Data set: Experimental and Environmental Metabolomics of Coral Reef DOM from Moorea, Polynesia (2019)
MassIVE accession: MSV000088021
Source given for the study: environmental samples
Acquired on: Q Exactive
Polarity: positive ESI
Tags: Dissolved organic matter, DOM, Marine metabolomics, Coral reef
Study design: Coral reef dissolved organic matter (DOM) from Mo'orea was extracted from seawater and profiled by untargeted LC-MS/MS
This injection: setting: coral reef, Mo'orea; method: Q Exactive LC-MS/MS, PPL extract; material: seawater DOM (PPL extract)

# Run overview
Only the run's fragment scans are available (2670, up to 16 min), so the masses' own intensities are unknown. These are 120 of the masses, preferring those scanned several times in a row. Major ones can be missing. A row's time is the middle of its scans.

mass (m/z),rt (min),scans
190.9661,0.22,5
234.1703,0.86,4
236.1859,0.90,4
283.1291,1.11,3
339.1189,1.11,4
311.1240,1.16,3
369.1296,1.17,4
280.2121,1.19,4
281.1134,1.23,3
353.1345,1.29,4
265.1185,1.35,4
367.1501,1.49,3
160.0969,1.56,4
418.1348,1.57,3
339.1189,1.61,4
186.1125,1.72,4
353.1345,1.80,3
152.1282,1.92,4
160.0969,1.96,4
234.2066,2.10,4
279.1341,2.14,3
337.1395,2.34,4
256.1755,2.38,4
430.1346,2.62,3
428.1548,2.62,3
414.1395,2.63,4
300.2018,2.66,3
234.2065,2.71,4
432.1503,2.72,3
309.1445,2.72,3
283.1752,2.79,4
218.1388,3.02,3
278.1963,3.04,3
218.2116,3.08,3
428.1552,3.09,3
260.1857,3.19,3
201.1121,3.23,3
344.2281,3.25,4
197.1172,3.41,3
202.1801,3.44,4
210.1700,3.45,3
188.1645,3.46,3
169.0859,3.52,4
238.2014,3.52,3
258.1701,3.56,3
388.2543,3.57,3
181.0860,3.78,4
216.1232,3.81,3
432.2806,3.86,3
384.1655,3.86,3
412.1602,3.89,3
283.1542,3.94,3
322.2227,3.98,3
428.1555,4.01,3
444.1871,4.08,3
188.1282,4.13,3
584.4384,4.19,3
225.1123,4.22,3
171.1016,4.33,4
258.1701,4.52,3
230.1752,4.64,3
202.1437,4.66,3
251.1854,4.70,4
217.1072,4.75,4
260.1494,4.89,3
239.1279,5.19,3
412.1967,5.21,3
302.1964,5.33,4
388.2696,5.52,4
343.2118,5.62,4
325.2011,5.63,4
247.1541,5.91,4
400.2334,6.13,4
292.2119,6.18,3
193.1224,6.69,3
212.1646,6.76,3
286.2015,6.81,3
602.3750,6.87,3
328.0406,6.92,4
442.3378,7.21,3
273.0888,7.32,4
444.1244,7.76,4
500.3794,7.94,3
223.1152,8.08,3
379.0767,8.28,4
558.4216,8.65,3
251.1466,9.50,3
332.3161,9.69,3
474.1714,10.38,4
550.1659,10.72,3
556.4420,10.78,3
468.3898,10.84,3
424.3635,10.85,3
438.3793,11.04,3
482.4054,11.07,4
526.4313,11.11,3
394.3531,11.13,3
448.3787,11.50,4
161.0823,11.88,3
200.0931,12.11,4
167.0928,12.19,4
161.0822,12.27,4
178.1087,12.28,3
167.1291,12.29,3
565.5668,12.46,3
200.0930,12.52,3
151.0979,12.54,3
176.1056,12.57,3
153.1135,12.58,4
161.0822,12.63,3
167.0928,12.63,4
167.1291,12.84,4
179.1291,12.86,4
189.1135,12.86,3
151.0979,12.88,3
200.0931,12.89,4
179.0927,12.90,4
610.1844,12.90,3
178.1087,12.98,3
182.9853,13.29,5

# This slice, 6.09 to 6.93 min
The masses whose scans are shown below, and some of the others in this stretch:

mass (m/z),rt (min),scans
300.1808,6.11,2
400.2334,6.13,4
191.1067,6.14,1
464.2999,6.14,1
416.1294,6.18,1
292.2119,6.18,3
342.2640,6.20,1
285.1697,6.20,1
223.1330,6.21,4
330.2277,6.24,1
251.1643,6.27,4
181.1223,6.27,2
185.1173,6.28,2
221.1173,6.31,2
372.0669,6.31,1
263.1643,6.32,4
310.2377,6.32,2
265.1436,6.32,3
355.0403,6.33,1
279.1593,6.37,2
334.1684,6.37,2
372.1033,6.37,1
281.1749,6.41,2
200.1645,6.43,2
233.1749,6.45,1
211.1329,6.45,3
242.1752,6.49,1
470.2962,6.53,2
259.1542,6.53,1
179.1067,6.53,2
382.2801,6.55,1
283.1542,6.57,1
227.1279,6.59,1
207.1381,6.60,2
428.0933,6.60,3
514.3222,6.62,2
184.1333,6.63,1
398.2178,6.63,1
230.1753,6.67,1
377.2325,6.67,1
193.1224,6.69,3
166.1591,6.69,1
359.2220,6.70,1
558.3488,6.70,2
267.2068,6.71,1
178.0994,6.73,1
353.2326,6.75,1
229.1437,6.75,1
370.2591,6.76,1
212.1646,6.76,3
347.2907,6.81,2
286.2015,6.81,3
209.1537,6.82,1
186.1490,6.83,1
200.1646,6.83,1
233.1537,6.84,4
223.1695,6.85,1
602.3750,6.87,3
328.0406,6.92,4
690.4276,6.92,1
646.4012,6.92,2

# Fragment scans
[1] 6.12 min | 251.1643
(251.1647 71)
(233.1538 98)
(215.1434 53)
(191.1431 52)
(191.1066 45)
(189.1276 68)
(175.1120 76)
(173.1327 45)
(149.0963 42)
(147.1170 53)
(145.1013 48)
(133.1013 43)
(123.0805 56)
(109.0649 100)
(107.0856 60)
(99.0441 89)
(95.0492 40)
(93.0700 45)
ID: The ion is C15H23O3+.
Assigned peaks:
93.0700 = C7H9+
95.0492 = C6H7O+
99.0441 = C5H7O2+
107.0856 = C8H11+
109.0649 = C7H9O+
133.1013 = C10H13+
145.1013 = C11H13+
147.1170 = C11H15+
149.0963 = C10H13O+
173.1327 = C13H17+ (loss of C2H6O3)
175.1120 = C12H15O+ (loss of C3H8O2)
189.1276 = C13H17O+ (loss of C2H6O2)
191.1066 = C12H15O2+ (loss of C3H8O)
191.1431 = C13H19O+ (loss of C2H4O2)
215.1434 = C15H19O+ (loss of 2 H2O)
233.1538 = C15H21O2+ (loss of H2O)
251.1647 = C15H23O3+ (precursor)

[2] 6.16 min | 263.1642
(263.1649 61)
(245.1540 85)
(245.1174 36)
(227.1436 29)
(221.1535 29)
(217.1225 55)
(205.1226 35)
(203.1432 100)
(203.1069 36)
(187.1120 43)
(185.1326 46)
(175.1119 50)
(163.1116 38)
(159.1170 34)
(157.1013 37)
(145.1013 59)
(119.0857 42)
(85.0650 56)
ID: The ion is C16H23O3+.
Assigned peaks:
85.0650 = C5H9O+
119.0857 = C9H11+
145.1013 = C11H13+
157.1013 = C12H13+
159.1170 = C12H15+
163.1116 = C11H15O+
175.1119 = C12H15O+ (loss of C4H8O2)
185.1326 = C14H17+ (loss of C2H6O3)
187.1120 = C13H15O+ (loss of C3H8O2)
203.1069 = C13H15O2+ (loss of C3H8O)
203.1432 = C14H19O+ (loss of C2H4O2)
205.1226 = C13H17O2+ (loss of C3H6O)
217.1225 = C14H17O2+ (loss of C2H6O)
221.1535 = C14H21O2+ (loss of C2H2O)
227.1436 = C16H19O+ (loss of 2 H2O)
245.1540 = C16H21O2+ (loss of H2O)
263.1649 = C16H23O3+ (precursor)

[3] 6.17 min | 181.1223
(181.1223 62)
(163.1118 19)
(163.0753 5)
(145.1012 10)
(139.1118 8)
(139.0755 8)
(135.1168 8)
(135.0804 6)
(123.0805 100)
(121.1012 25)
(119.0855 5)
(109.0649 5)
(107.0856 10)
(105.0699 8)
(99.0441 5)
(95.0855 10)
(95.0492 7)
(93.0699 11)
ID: The ion is C11H17O2+.
Assigned peaks:
93.0699 = C7H9+ (loss of C4H8O2)
95.0492 = C6H7O+ (loss of C5H10O)
95.0855 = C7H11+ (loss of C4H6O2)
99.0441 = C5H7O2+ (loss of C6H10)
105.0699 = C8H9+ (loss of C3H8O2)
107.0856 = C8H11+ (loss of C3H6O2)
109.0649 = C7H9O+ (loss of C4H8O)
119.0855 = C9H11+ (loss of C2H6O2)
135.0804 = C9H11O+ (loss of C2H6O)
135.1168 = C10H15+ (loss of CH2O2)
139.0755 = C8H11O2+ (loss of C3H6)
139.1118 = C9H15O+ (loss of C2H2O)
145.1012 = C11H13+ (loss of 2 H2O)
163.1118 = C11H15O+ (loss of H2O)
181.1223 = C11H17O2+ (precursor)

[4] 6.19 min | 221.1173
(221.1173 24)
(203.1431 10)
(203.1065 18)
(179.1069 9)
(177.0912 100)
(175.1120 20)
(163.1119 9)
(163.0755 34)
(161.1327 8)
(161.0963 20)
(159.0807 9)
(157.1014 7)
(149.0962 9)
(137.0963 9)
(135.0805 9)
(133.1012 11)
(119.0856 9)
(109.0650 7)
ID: The ion is C13H17O3+.
Assigned peaks:
109.0650 = C7H9O+
119.0856 = C9H11+
133.1012 = C10H13+ (loss of C3H4O3)
135.0805 = C9H11O+ (loss of C4H6O2)
137.0963 = C9H13O+ (loss of C4H4O2)
149.0962 = C10H13O+ (loss of C3H4O2)
157.1014 = C12H13+ (loss of CH2O2 + H2O)
159.0807 = C11H11O+ (loss of C2H6O2)
161.0963 = C11H13O+ (loss of C2H4O2)
163.0755 = C10H11O2+ (loss of C3H6O)
163.1119 = C11H15O+ (loss of C2H2O2)
175.1120 = C12H15O+ (loss of CH2O2)
177.0912 = C11H13O2+ (loss of C2H4O)
179.1069 = C11H15O2+ (loss of C2H2O)
203.1065 = C13H15O2+ (loss of H2O)
221.1173 = C13H17O3+ (precursor)

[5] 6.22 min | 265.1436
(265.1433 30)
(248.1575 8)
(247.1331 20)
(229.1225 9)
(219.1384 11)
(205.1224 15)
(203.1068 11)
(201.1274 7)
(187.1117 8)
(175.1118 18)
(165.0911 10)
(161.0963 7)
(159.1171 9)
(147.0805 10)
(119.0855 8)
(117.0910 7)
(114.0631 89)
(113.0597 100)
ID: The ion is C15H21O4+.
Assigned peaks:
113.0597 = C6H9O2+
117.0910 = C6H13O2+
119.0855 = C9H11+
147.0805 = C10H11O+
159.1171 = C12H15+
161.0963 = C11H13O+
165.0911 = C10H13O2+
175.1118 = C12H15O+ (loss of C3H6O3)
187.1117 = C13H15O+ (loss of C2H6O3)
201.1274 = C14H17O+ (loss of CH2O2 + H2O)
203.1068 = C13H15O2+ (loss of C2H6O2)
205.1224 = C13H17O2+ (loss of C2H4O2)
219.1384 = C14H19O2+ (loss of CH2O2)
229.1225 = C15H17O2+ (loss of 2 H2O)
247.1331 = C15H19O3+ (loss of H2O)
265.1433 = C15H21O4+ (precursor)

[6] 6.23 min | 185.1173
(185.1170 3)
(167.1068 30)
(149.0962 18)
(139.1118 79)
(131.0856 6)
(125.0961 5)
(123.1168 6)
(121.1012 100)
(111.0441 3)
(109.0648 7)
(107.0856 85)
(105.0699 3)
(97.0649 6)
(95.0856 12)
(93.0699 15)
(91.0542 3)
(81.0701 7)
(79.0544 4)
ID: The ion is C10H17O3+.
Assigned peaks:
79.0544 = C6H7+
81.0701 = C6H9+
93.0699 = C7H9+ (loss of C3H8O3)
95.0856 = C7H11+ (loss of C3H6O3)
97.0649 = C6H9O+ (loss of C4H8O2)
107.0856 = C8H11+ (loss of C2H6O3)
109.0648 = C7H9O+ (loss of C3H8O2)
123.1168 = C9H15+ (loss of CH2O3)
125.0961 = C8H13O+ (loss of C2H4O2)
131.0856 = C10H11+ (loss of 3 H2O)
139.1118 = C9H15O+ (loss of CH2O2)
149.0962 = C10H13O+ (loss of 2 H2O)
167.1068 = C10H15O2+ (loss of H2O)
185.1170 = C10H17O3+ (precursor)

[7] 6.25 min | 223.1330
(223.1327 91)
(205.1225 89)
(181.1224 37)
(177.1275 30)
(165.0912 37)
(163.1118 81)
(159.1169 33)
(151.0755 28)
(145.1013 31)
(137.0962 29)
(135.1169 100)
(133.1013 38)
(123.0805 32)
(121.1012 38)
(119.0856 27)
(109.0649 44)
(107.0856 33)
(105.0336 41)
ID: The ion is C13H19O3+.
Assigned peaks:
105.0336 = C7H5O+
107.0856 = C8H11+
109.0649 = C7H9O+
119.0856 = C9H11+
133.1013 = C10H13+ (loss of C3H6O3)
135.1169 = C10H15+ (loss of C3H4O3)
137.0962 = C9H13O+ (loss of C4H6O2)
145.1013 = C11H13+ (loss of C2H6O3)
151.0755 = C9H11O2+ (loss of C4H8O)
159.1169 = C12H15+ (loss of CH2O2 + H2O)
163.1118 = C11H15O+ (loss of C2H4O2)
165.0912 = C10H13O2+ (loss of C3H6O)
177.1275 = C12H17O+ (loss of CH2O2)
181.1224 = C11H17O2+ (loss of C2H2O)
205.1225 = C13H17O2+ (loss of H2O)
223.1327 = C13H19O3+ (precursor)

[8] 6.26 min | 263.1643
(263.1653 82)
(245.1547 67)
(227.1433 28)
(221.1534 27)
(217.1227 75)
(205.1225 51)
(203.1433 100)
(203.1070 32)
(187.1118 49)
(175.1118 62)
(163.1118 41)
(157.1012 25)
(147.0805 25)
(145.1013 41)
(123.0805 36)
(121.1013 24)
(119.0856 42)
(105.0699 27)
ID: The ion is C16H23O3+.
Assigned peaks:
105.0699 = C8H9+
119.0856 = C9H11+
145.1013 = C11H13+
147.0805 = C10H11O+
157.1012 = C12H13+
163.1118 = C11H15O+
175.1118 = C12H15O+ (loss of C4H8O2)
187.1118 = C13H15O+ (loss of C3H8O2)
203.1070 = C13H15O2+ (loss of C3H8O)
203.1433 = C14H19O+ (loss of C2H4O2)
205.1225 = C13H17O2+ (loss of C3H6O)
217.1227 = C14H17O2+ (loss of C2H6O)
221.1534 = C14H21O2+ (loss of C2H2O)
227.1433 = C16H19O+ (loss of 2 H2O)
245.1547 = C16H21O2+ (loss of H2O)
263.1653 = C16H23O3+ (precursor)

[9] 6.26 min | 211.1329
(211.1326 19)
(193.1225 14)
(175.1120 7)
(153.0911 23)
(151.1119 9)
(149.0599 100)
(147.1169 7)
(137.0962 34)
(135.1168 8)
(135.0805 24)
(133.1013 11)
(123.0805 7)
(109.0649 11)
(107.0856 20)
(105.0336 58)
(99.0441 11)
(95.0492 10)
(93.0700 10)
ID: The ion is C12H19O3+.
Assigned peaks:
93.0700 = C7H9+
95.0492 = C6H7O+
99.0441 = C5H7O2+
105.0336 = C7H5O+
107.0856 = C8H11+
109.0649 = C7H9O+
133.1013 = C10H13+ (loss of C2H6O3)
135.0805 = C9H11O+ (loss of C3H8O2)
135.1168 = C10H15+ (loss of C2H4O3)
137.0962 = C9H13O+ (loss of C3H6O2)
147.1169 = C11H15+ (loss of CH2O2 + H2O)
149.0599 = C9H9O2+
151.1119 = C10H15O+ (loss of C2H4O2)
153.0911 = C9H13O2+ (loss of C3H6O)
175.1120 = C12H15O+ (loss of 2 H2O)
193.1225 = C12H17O2+ (loss of H2O)
211.1326 = C12H19O3+ (precursor)

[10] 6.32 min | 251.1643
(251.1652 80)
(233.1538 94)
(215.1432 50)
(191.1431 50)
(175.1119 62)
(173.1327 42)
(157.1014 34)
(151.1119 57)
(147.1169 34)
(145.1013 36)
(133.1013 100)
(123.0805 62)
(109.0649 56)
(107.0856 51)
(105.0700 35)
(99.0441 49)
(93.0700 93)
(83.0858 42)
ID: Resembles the [M+H-2H2O]+ spectrum of Dihydroartemisinin (CC1CCC2C(C)C(O)OC3OC4(C)CCC1C32OO4, m/z 249.1485); the precursor differs by +H2. 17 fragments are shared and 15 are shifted. Ion formula C15H23O3+. The formula is firmer than the structure.
Assigned peaks:
83.0858 = C6H11+
93.0700 = C7H9+
105.0700 = C8H9+
107.0856 = C8H11+
109.0649 = C7H9O+
133.1013 = C10H13+
145.1013 = C11H13+
147.1169 = C11H15+
151.1119 = C10H15O+
157.1014 = C12H13+
173.1327 = C13H17+ (loss of C2H6O3)
175.1119 = C12H15O+ (loss of C3H8O2)
191.1431 = C13H19O+ (loss of C2H4O2)
215.1432 = C15H19O+ (loss of 2 H2O)
233.1538 = C15H21O2+ (loss of H2O)
251.1652 = C15H23O3+ (precursor)

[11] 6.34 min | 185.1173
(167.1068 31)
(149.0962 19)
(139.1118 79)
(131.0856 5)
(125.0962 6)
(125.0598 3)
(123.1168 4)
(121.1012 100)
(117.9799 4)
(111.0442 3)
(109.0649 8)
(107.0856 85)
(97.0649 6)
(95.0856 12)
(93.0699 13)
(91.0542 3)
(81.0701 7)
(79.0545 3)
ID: The ion is C10H17O3+.
Assigned peaks:
81.0701 = C6H9+
93.0699 = C7H9+ (loss of C3H8O3)
95.0856 = C7H11+ (loss of C3H6O3)
97.0649 = C6H9O+ (loss of C4H8O2)
107.0856 = C8H11+ (loss of C2H6O3)
109.0649 = C7H9O+ (loss of C3H8O2)
123.1168 = C9H15+ (loss of CH2O3)
125.0962 = C8H13O+ (loss of C2H4O2)
131.0856 = C10H11+ (loss of 3 H2O)
139.1118 = C9H15O+ (loss of CH2O2)
149.0962 = C10H13O+ (loss of 2 H2O)
167.1068 = C10H15O2+ (loss of H2O)

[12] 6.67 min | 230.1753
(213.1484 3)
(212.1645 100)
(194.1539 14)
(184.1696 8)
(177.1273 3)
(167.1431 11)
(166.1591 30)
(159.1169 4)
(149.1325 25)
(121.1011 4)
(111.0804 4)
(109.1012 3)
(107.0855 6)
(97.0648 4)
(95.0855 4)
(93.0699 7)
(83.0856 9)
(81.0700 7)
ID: Ion C12H24NO3+, likely [M+H]+ of C12H23NO3; structure open. Likely class: Fatty Acyls.
Chance of each structure for C12H23NO3 [M+H]+:
12-amino-12-oxododecanoic acid, NC(=O)CCCCCCCCCCC(=O)O (in silico) 21%
none of these 79%
Assigned peaks:
81.0700 = C6H9+
83.0856 = C6H11+
93.0699 = C7H9+
107.0855 = C8H11+
111.0804 = C7H11O+
149.1325 = C11H17+
159.1169 = C12H15+
166.1591 = C11H20N+ (loss of CH2O2 + H2O)
167.1431 = C11H19O+ (loss of CH5NO2)
184.1696 = C11H22NO+ (loss of CH2O2)
194.1539 = C12H20NO+ (loss of 2 H2O)
212.1645 = C12H22NO2+ (loss of H2O)

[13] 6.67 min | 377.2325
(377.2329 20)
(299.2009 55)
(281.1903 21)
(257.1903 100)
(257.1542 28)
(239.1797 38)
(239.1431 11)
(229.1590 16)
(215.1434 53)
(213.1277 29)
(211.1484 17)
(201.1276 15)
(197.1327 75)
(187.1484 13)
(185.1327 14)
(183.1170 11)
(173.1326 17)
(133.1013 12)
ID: The ion is C22H33O5+.
Assigned peaks:
133.1013 = C10H13+
173.1326 = C13H17+
183.1170 = C14H15+
185.1327 = C14H17+
187.1484 = C14H19+
197.1327 = C15H17+
201.1276 = C14H17O+
211.1484 = C16H19+
213.1277 = C15H17O+
215.1434 = C15H19O+
229.1590 = C16H21O+
239.1797 = C18H23+
257.1542 = C17H21O2+
257.1903 = C18H25O+
281.1903 = C20H25O+
299.2009 = C20H27O2+ (loss of C2H6O3)
377.2329 = C22H33O5+ (precursor)

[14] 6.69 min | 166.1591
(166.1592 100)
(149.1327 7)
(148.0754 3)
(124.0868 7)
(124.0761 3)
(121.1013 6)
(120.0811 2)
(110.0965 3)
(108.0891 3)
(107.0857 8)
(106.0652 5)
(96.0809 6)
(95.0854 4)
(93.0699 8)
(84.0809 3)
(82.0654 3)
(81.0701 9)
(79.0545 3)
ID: The ion is C11H20N+. Possibly formed in the source.
Assigned peaks:
79.0545 = C6H7+ (loss of C5H13N)
81.0701 = C6H9+ (loss of C5H11N)
82.0654 = C5H8N+ (loss of C6H12)
84.0809 = C5H10N+ (loss of C6H10)
93.0699 = C7H9+ (loss of C4H11N)
95.0854 = C7H11+ (loss of C4H9N)
96.0809 = C6H10N+ (loss of C5H10)
107.0857 = C8H11+ (loss of C3H9N)
110.0965 = C7H12N+ (loss of C4H8)
149.1327 = C11H17+ (loss of NH3)
166.1592 = C11H20N+ (precursor)

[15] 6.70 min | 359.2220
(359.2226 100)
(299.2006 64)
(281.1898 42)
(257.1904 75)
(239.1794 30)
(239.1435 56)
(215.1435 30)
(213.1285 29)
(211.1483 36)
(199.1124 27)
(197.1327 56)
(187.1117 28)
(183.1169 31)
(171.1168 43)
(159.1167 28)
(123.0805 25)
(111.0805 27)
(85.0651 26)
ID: The ion is C22H31O4+.
Assigned peaks:
85.0651 = C5H9O+
111.0805 = C7H11O+
159.1167 = C12H15+
171.1168 = C13H15+
183.1169 = C14H15+
187.1117 = C13H15O+
197.1327 = C15H17+
199.1124 = C14H15O+
211.1483 = C16H19+
213.1285 = C15H17O+
215.1435 = C15H19O+
239.1435 = C17H19O+
239.1794 = C18H23+
257.1904 = C18H25O+
281.1898 = C20H25O+ (loss of C2H6O3)
299.2006 = C20H27O2+ (loss of C2H4O2)
359.2226 = C22H31O4+ (precursor)

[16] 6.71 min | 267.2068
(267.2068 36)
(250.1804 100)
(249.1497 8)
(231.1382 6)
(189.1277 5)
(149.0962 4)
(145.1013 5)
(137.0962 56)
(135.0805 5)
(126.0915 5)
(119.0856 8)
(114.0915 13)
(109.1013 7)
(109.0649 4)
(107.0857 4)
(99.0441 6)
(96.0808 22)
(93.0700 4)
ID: The ion is C15H27N2O2+.
Assigned peaks:
93.0700 = C7H9+
96.0808 = C6H10N+
99.0441 = C5H7O2+
107.0857 = C8H11+
109.0649 = C7H9O+
109.1013 = C8H13+
114.0915 = C6H12NO+
119.0856 = C9H11+
126.0915 = C7H12NO+
135.0805 = C9H11O+
137.0962 = C9H13O+
145.1013 = C11H13+
149.0962 = C10H13O+
189.1277 = C13H17O+
250.1804 = C15H24NO2+ (loss of NH3)
267.2068 = C15H27N2O2+ (precursor)

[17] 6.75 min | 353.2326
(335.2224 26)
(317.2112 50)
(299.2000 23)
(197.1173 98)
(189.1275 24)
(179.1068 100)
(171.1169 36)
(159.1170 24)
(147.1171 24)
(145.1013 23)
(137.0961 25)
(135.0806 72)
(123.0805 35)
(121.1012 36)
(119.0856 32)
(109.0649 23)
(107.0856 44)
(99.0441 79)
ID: The ion is C20H33O5+.
Assigned peaks:
99.0441 = C5H7O2+
107.0856 = C8H11+
109.0649 = C7H9O+
119.0856 = C9H11+
135.0806 = C9H11O+
137.0961 = C9H13O+
145.1013 = C11H13+
147.1171 = C11H15+
159.1170 = C12H15+
171.1169 = C13H15+
179.1068 = C11H15O2+
189.1275 = C13H17O+
197.1173 = C11H17O3+
299.2000 = C20H27O2+ (loss of 3 H2O)
317.2112 = C20H29O3+ (loss of 2 H2O)
335.2224 = C20H31O4+ (loss of H2O)

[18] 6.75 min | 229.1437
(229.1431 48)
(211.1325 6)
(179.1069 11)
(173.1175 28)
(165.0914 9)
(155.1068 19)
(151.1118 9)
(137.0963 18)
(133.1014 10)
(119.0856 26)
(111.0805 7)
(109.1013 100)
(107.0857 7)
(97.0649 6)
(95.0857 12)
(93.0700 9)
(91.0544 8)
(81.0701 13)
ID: Ion C12H21O4+, likely [M+H]+ of C12H20O4; structure open.
Assigned peaks:
81.0701 = C6H9+
91.0544 = C7H7+
93.0700 = C7H9+
95.0857 = C7H11+
97.0649 = C6H9O+
107.0857 = C8H11+
109.1013 = C8H13+
111.0805 = C7H11O+
119.0856 = C9H11+
133.1014 = C10H13+
137.0963 = C9H13O+ (loss of C3H8O3)
151.1118 = C10H15O+ (loss of C2H6O3)
155.1068 = C9H15O2+ (loss of C3H6O2)
165.0914 = C10H13O2+
173.1175 = C9H17O3+ (loss of C3H4O)
179.1069 = C11H15O2+
211.1325 = C12H19O3+ (loss of H2O)
229.1431 = C12H21O4+ (precursor)

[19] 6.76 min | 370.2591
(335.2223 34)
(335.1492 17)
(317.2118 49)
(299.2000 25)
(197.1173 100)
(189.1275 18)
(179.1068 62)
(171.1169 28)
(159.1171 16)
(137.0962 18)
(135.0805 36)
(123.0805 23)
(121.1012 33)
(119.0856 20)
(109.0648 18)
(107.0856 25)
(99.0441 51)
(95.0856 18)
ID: The ion is C20H36NO5+.
Assigned peaks:
95.0856 = C7H11+
99.0441 = C5H7O2+
107.0856 = C8H11+
109.0648 = C7H9O+
119.0856 = C9H11+
135.0805 = C9H11O+
137.0962 = C9H13O+
159.1171 = C12H15+
171.1169 = C13H15+
179.1068 = C11H15O2+
189.1275 = C13H17O+
197.1173 = C11H17O3+
299.2000 = C20H27O2+
317.2118 = C20H29O3+ (loss of 2 H2O + NH3)
335.2223 = C20H31O4+ (loss of H2O + NH3)

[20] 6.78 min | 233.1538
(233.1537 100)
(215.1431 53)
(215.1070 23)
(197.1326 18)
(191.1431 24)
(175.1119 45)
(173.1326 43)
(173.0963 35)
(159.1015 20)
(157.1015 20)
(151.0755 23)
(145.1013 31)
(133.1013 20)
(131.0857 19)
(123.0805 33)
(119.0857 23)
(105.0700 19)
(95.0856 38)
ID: The ion is C15H21O2+.
Assigned peaks:
95.0856 = C7H11+
105.0700 = C8H9+
119.0857 = C9H11+
131.0857 = C10H11+
133.1013 = C10H13+
145.1013 = C11H13+ (loss of C4H8O2)
151.0755 = C9H11O2+ (loss of C6H10)
157.1015 = C12H13+ (loss of C3H8O2)
173.0963 = C12H13O+ (loss of C3H8O)
173.1326 = C13H17+ (loss of C2H4O2)
175.1119 = C12H15O+ (loss of C3H6O)
191.1431 = C13H19O+ (loss of C2H2O)
197.1326 = C15H17+ (loss of 2 H2O)
215.1431 = C15H19O+ (loss of H2O)
233.1537 = C15H21O2+ (precursor)

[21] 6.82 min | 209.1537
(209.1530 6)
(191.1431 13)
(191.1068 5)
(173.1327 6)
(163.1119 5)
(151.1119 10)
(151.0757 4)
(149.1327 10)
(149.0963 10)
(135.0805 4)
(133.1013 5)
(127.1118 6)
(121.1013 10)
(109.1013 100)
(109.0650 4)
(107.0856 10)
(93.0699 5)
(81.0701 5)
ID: The ion is C13H21O2+.
Assigned peaks:
81.0701 = C6H9+
93.0699 = C7H9+
107.0856 = C8H11+
109.0650 = C7H9O+
109.1013 = C8H13+
127.1118 = C8H15O+ (loss of C5H6O)
133.1013 = C10H13+ (loss of C3H8O2)
135.0805 = C9H11O+ (loss of C4H10O)
149.0963 = C10H13O+ (loss of C3H8O)
149.1327 = C11H17+ (loss of C2H4O2)
151.0757 = C9H11O2+ (loss of C4H10)
151.1119 = C10H15O+ (loss of C3H6O)
163.1119 = C11H15O+ (loss of C2H6O)
173.1327 = C13H17+ (loss of 2 H2O)
191.1431 = C13H19O+ (loss of H2O)
209.1530 = C13H21O2+ (precursor)

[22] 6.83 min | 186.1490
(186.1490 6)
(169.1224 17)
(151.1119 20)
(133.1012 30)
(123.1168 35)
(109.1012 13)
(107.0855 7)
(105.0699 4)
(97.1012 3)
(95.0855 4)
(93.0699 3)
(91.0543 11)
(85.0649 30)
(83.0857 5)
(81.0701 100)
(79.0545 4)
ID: The ion is C10H20NO2+.
Assigned peaks:
79.0545 = C6H7+
81.0701 = C6H9+
83.0857 = C6H11+
85.0649 = C5H9O+
91.0543 = C7H7+
107.0855 = C8H11+
109.1012 = C8H13+ (loss of C2H7NO2)
123.1168 = C9H15+ (loss of CH5NO2)
133.1012 = C10H13+ (loss of 2 H2O + NH3)
151.1119 = C10H15O+ (loss of H2O + NH3)
169.1224 = C10H17O2+ (loss of NH3)
186.1490 = C10H20NO2+ (precursor)

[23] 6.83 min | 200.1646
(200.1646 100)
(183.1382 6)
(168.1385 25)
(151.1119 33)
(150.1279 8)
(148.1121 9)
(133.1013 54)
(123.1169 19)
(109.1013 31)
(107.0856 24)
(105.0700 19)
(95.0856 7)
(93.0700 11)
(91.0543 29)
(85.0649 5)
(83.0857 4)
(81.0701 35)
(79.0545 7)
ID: The ion is C11H22NO2+.
Assigned peaks:
79.0545 = C6H7+
81.0701 = C6H9+
83.0857 = C6H11+
85.0649 = C5H9O+
91.0543 = C7H7+
93.0700 = C7H9+
95.0856 = C7H11+
105.0700 = C8H9+
107.0856 = C8H11+
109.1013 = C8H13+ (loss of C3H9NO2)
123.1169 = C9H15+ (loss of C2H7NO2)
133.1013 = C10H13+
148.1121 = C10H14N+
150.1279 = C10H16N+
151.1119 = C10H15O+
168.1385 = C10H18NO+ (loss of CH4O)
183.1382 = C11H19O2+ (loss of NH3)
200.1646 = C11H22NO2+ (precursor)

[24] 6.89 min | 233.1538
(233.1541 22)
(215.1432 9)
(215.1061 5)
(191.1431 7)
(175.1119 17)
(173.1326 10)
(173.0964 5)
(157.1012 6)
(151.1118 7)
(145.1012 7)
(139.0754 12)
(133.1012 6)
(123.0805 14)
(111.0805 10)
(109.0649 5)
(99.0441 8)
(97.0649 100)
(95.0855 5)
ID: The ion is C15H21O2+.
Assigned peaks:
95.0855 = C7H11+
97.0649 = C6H9O+
99.0441 = C5H7O2+
109.0649 = C7H9O+
111.0805 = C7H11O+
133.1012 = C10H13+
139.0754 = C8H11O2+ (loss of C7H10)
145.1012 = C11H13+ (loss of C4H8O2)
151.1118 = C10H15O+ (loss of C5H6O)
157.1012 = C12H13+ (loss of C3H8O2)
173.0964 = C12H13O+ (loss of C3H8O)
173.1326 = C13H17+ (loss of C2H4O2)
175.1119 = C12H15O+ (loss of C3H6O)
191.1431 = C13H19O+ (loss of C2H2O)
215.1432 = C15H19O+ (loss of H2O)
233.1541 = C15H21O2+ (precursor)

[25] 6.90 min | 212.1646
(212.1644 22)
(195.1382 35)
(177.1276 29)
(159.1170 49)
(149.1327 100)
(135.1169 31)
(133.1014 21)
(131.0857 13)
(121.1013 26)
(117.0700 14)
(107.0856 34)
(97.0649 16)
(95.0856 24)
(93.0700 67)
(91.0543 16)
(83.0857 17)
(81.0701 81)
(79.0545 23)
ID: The ion is C12H22NO2+.
Assigned peaks:
79.0545 = C6H7+
81.0701 = C6H9+
83.0857 = C6H11+
91.0543 = C7H7+
93.0700 = C7H9+
95.0856 = C7H11+
97.0649 = C6H9O+
107.0856 = C8H11+
117.0700 = C9H9+
131.0857 = C10H11+
133.1014 = C10H13+
135.1169 = C10H15+ (loss of C2H7NO2)
149.1327 = C11H17+ (loss of CH5NO2)
159.1170 = C12H15+ (loss of 2 H2O + NH3)
177.1276 = C12H17O+ (loss of H2O + NH3)
195.1382 = C12H19O2+ (loss of NH3)
212.1644 = C12H22NO2+ (precursor)

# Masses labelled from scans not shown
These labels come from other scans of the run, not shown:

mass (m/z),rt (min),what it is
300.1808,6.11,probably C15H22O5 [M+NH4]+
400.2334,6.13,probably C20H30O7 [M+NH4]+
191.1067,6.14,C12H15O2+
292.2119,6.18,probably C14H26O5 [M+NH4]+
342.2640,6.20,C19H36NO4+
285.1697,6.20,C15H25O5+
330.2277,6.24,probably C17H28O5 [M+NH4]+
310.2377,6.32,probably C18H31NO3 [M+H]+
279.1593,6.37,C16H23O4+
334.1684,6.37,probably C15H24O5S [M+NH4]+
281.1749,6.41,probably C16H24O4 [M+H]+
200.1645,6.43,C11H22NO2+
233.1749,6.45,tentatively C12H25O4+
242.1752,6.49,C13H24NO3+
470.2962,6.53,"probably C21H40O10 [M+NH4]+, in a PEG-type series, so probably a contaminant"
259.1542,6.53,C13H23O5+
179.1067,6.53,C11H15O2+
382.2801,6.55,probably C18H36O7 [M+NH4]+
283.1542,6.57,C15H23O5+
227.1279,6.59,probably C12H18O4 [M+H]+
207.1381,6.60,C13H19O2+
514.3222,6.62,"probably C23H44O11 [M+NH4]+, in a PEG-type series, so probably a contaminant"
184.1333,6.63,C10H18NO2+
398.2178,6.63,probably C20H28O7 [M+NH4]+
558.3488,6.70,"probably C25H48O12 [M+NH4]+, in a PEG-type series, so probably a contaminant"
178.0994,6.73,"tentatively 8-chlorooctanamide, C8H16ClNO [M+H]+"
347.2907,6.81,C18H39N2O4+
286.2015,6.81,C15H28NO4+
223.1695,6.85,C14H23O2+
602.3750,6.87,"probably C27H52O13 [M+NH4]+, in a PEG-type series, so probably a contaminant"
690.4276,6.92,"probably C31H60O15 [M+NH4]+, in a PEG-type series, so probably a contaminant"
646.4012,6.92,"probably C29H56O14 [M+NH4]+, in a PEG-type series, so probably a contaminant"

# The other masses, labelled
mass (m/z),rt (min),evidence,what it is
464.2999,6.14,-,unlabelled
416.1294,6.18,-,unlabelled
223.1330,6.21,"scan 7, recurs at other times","C13H19O3+ (perhaps background, or a peak's tail)"
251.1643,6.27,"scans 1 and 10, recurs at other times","C15H23O3+ (perhaps background, or a peak's tail)"
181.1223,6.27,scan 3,C11H17O2+
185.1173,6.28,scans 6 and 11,C10H17O3+
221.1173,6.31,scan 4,C13H17O3+
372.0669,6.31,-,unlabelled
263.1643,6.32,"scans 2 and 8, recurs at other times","C16H23O3+ (perhaps background, or a peak's tail)"
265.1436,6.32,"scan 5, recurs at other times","C15H21O4+ (perhaps background, or a peak's tail)"
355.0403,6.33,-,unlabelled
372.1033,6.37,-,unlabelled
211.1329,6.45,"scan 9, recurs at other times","C12H19O3+ (perhaps background, or a peak's tail)"
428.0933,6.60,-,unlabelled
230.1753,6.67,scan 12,probably C12H23NO3 [M+H]+
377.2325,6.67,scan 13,C22H33O5+
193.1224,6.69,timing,probably [M+H-2H2O]+ of the molecule that gives 229.1437 (C12H20O4)
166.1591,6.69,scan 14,C11H20N+
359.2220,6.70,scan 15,C22H31O4+
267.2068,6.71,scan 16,C15H27N2O2+
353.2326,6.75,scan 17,C20H33O5+
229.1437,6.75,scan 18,probably C12H20O4 [M+H]+
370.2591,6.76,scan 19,C20H36NO5+
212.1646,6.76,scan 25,C12H22NO2+
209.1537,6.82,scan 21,C13H21O2+
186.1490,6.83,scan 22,C10H20NO2+
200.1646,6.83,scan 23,C11H22NO2+
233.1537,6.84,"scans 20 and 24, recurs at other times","C15H21O2+ (perhaps background, or a peak's tail)"
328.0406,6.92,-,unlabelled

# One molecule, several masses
- At 6.75 min, 2 masses probably come from one molecule, C12H20O4: 229.1437 [M+H]+ and 193.1224 [M+H-2H2O]+.